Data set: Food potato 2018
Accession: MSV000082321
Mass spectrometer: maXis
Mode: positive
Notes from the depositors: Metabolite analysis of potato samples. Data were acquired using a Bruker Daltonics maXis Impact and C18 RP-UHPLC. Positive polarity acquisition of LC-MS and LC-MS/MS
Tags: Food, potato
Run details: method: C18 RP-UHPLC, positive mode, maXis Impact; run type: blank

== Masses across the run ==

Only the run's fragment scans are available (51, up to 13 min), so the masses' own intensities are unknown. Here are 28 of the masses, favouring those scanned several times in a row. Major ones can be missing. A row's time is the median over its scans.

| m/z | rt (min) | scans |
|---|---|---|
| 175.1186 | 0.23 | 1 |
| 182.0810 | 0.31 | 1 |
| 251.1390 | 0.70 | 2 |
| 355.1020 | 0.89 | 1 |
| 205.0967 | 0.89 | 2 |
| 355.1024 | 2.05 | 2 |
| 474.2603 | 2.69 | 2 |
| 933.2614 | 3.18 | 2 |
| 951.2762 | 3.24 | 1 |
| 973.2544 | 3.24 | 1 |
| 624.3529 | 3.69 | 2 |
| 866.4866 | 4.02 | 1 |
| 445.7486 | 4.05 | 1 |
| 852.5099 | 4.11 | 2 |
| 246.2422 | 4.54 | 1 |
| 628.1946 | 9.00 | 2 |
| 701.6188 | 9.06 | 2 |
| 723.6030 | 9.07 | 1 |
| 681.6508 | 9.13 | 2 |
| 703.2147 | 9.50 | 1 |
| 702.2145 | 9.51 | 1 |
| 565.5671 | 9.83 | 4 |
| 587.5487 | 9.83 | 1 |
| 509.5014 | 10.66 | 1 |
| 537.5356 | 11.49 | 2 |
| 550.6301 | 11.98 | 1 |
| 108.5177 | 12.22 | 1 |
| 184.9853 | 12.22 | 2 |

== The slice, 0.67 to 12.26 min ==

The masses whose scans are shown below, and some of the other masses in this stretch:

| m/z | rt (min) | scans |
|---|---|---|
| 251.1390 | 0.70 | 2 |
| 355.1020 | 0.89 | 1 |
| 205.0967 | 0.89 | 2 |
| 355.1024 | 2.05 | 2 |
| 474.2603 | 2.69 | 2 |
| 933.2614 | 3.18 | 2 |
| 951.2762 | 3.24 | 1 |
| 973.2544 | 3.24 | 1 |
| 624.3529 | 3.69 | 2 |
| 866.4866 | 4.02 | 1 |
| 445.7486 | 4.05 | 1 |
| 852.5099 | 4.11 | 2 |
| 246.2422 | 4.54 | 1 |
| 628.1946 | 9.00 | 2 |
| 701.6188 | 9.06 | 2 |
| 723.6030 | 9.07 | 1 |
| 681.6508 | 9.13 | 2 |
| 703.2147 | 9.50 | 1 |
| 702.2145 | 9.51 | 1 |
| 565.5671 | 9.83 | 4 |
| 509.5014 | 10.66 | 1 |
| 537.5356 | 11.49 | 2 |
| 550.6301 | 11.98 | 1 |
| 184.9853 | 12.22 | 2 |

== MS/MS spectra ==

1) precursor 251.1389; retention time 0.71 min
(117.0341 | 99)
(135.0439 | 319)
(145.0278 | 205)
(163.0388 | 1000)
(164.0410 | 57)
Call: Likely Caffeoyl putrescin, NCCCCNC(=O)C=Cc1ccc(O)c(O)c1 (C13H18N2O3, [M+H]+).
Fragment ions: m/z 163.0388 C9H7O3+ caffeoyl acylium | m/z 135.0439 C8H7O2+ (piece *C=Cc1ccc(O)c(O)c1) | m/z 117.0341 C8H5O+ loss of C5H14N2O2
Possible structures for C13H18N2O3 [M+H]+ (probability): 0.88 Caffeoyl putrescin, NCCCCNC(=O)C=Cc1ccc(O)c(O)c1 | 0.12 none of these

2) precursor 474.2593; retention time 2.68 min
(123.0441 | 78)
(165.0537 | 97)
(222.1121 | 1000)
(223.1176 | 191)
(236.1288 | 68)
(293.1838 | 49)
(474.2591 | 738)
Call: Likely Di-dihydrocaffeoyl spermidine, O=C(CCc1ccc(O)c(O)c1)NCCCCNCCCNC(=O)CCc1ccc(O)c(O)c1 (C25H35N3O6, [M+H]+).
Fragment ions: m/z 474.2591 C25H36N3O6+ precursor | m/z 293.1838 C16H25N2O3+ loss of C9H11NO3 | m/z 236.1288 C13H18NO3+ (piece *CCCCNC(=O)CCc1ccc(O)c(O)c1) | m/z 222.1121 C12H16NO3+ (piece *CCCNC(=O)CCc1ccc(O)c(O)c1) | m/z 165.0537 C9H9O3+ (piece *C(=O)CCc1ccc(O)c(O)c1) | m/z 123.0441 C7H7O2+ (piece *Cc1ccc(O)c(O)c1)
Possible structures for C25H35N3O6 [M+H]+ (probability): 0.80 Di-dihydrocaffeoyl spermidine, O=C(CCc1ccc(O)c(O)c1)NCCCCNCCCNC(=O)CCc1ccc(O)c(O)c1 | 0.06 NCCCCN(CCCNC(=O)CCc1ccc(O)c(O)c1)C(=O)CCc1ccc(O)c(O)c1 | 0.03 NCCCNCCCCN(C(=O)CCc1ccc(O)c(O)c1)C(=O)CCc1ccc(O)c(O)c1 | 0.03 NCCCN(CCCCNC(=O)CCc1ccc(O)c(O)c1)C(=O)CCc1ccc(O)c(O)c1 | 0.08 none of these

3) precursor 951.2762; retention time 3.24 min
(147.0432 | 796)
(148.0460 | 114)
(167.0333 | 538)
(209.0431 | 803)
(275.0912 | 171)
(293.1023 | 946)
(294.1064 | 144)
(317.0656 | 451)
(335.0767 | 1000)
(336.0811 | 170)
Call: Likely formula C43H50O24 ([M+H]+, ion C43H51O24+).
Fragment ions: m/z 335.0767 C16H15O8+ | m/z 317.0656 C16H13O7+ | m/z 293.1023 C15H17O6+ | m/z 275.0912 C15H15O5+ | m/z 209.0431 C10H9O5+ | m/z 167.0333 C8H7O4+ | m/z 147.0432 C9H7O2+

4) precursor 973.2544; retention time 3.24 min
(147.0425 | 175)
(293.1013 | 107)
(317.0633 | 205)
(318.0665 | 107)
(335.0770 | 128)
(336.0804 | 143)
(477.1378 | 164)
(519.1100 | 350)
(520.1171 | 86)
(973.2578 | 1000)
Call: Comes out with scan 3, and the two masses fit one molecule, C43H50O24, as [M+H]+ there and [M+Na]+ here. The ion is then C43H50NaO24+.
Fragment ions: m/z 973.2578 C43H50NaO24+ precursor | m/z 335.0770 C16H15O8+

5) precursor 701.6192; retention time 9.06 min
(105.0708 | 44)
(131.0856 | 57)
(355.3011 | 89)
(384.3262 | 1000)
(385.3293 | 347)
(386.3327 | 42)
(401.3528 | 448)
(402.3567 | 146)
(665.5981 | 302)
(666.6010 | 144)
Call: Ion formula probably C44H81N2O4+.
Fragment ions: m/z 665.5981 C44H77N2O2+ loss of 2 H2O | m/z 401.3528 C26H45N2O+ | m/z 384.3262 C26H42NO+ | m/z 355.3011 C25H39O+ | m/z 131.0856 C10H11+ | m/z 105.0708 C8H9+
Possible structures for C44H80N2O4 [M+H]+ (probability): 0.28 CCCCCCC(O)CCCCCCCCCCC(=O)NCc1cccc(CNC(=O)CCCCCCCCCCC(O)CCCCCC)c1 | 0.17 CCCCCCC(O)CCCCCCCCCCC(=O)NCc1ccc(CNC(=O)CCCCCCCCCCC(O)CCCCCC)cc1 | 0.03 CCCCCCCC(O)CCCCCCCCCC(=O)NCc1cccc(CNC(=O)CCCCCCCCCC(O)CCCCCCC)c1 | 0.52 none of these

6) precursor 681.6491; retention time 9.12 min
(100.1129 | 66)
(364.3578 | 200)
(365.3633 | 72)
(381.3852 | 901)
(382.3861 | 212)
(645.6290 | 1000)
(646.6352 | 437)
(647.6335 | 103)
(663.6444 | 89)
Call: [M+H]+ of C42H84N2O4; a weak lead is CCCCCCC(O)CCCCCCCCCCC(=O)NCCCCCCNC(=O)CCCCCCCCCCC(O)CCCCCC or something close to it.
Fragment ions: m/z 645.6290 C42H81N2O2+ loss of 2 H2O | m/z 381.3852 C24H49N2O+ | m/z 364.3578 C24H46NO+ | m/z 100.1129 C6H14N+

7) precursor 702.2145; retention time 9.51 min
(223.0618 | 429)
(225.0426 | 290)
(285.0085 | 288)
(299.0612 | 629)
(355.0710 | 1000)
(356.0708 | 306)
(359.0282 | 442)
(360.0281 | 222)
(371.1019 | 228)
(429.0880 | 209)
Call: Likely siloxane background ion.

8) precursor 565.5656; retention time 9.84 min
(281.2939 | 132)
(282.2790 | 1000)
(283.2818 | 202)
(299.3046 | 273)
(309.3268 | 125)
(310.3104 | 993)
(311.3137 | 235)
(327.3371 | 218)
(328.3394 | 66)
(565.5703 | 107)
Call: [M+H]+ of C36H72N2O2; probably N-[2-(hexadecanoylamino)ethyl]octadecanamide, CCCCCCCCCCCCCCCCCC(=O)NCCNC(=O)CCCCCCCCCCCCCCC or a near isomer.
Fragment ions: m/z 565.5703 C36H73N2O2+ precursor | m/z 327.3371 C20H43N2O+ | m/z 310.3104 C20H40NO+ | m/z 309.3268 C20H41N2+ | m/z 299.3046 C18H39N2O+ | m/z 282.2790 C18H36NO+ | m/z 281.2939 C18H37N2+

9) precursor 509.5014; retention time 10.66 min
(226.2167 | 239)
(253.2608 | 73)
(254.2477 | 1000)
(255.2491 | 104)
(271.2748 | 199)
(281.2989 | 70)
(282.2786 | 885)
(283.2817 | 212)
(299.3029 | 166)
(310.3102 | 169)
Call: [M+H]+ of C32H64N2O2; a weak lead is N-[2-(tetradecanoylamino)ethyl]hexadecanamide, CCCCCCCCCCCCCCCC(=O)NCCNC(=O)CCCCCCCCCCCCC or something close to it.
Fragment ions: m/z 310.3102 C20H40NO+ loss of C12H25NO | m/z 299.3029 C18H39N2O+ | m/z 282.2786 C18H36NO+ | m/z 271.2748 C16H35N2O+ | m/z 254.2477 C16H32NO+ | m/z 253.2608 C16H33N2+ | m/z 226.2167 C14H28NO+

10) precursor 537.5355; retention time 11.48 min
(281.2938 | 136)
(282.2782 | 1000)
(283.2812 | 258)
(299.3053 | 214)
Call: [M+H]+ of C34H68N2O2; a weak lead is N-[2-(hexadecanoylamino)ethyl]hexadecanamide, CCCCCCCCCCCCCCCC(=O)NCCNC(=O)CCCCCCCCCCCCCCC or something close to it.
Fragment ions: m/z 299.3053 C18H39N2O+ | m/z 282.2782 C18H36NO+ | m/z 281.2938 C18H37N2+

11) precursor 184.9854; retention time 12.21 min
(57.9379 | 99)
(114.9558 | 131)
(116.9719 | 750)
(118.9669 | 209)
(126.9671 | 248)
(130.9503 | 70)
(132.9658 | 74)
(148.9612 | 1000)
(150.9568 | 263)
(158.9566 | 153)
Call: Likely inorganic or metal-containing ion.

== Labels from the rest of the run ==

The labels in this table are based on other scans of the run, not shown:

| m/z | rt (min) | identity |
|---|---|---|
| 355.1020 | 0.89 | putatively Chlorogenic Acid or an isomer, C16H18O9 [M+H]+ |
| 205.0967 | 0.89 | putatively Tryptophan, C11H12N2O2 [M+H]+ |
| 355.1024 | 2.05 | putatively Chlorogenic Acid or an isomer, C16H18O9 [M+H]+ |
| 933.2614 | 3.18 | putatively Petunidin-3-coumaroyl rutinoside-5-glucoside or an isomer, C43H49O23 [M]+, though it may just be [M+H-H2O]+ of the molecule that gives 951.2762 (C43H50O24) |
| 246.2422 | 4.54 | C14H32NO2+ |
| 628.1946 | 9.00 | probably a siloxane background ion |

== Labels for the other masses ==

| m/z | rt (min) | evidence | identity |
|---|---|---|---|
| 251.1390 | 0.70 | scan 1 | likely Caffeoyl putrescin, C13H18N2O3 [M+H]+ |
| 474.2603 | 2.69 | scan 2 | likely Di-dihydrocaffeoyl spermidine, C25H35N3O6 [M+H]+ |
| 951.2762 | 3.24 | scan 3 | probably C43H50O24 [M+H]+ |
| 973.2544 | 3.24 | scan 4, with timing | probably [M+Na]+ of the molecule that gives 951.2762 (C43H50O24) |
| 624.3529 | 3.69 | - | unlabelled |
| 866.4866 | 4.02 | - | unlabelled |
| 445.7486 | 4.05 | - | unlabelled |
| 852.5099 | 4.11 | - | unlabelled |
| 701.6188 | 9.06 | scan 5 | tentatively C44H81N2O4+ |
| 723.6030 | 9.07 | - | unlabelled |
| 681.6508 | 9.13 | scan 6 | tentatively CCCCCCC(O)CCCCCCCCCCC(=O)NCCCCCCNC(=O)CCCCCCCCCCC(O)CCCCCC or an isomer, C42H84N2O4 [M+H]+, usually a lab contaminant |
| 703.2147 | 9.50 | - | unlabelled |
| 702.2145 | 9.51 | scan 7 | probably a siloxane background ion |
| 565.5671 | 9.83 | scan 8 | likely N-[2-(hexadecanoylamino)ethyl]octadecanamide or an isomer, C36H72N2O2 [M+H]+, usually a lab contaminant |
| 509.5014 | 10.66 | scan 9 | tentatively N-[2-(tetradecanoylamino)ethyl]hexadecanamide or an isomer, C32H64N2O2 [M+H]+, usually a lab contaminant |
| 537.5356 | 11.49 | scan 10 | tentatively N-[2-(hexadecanoylamino)ethyl]hexadecanamide or an isomer, C34H68N2O2 [M+H]+, usually a lab contaminant |
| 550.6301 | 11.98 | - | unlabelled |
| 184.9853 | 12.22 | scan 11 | probably an inorganic or metal-containing ion |

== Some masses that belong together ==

- At 3.24 min, 2 masses probably come from one molecule, C43H50O24: 951.2762 [M+H]+ and 973.2544 [M+Na]+.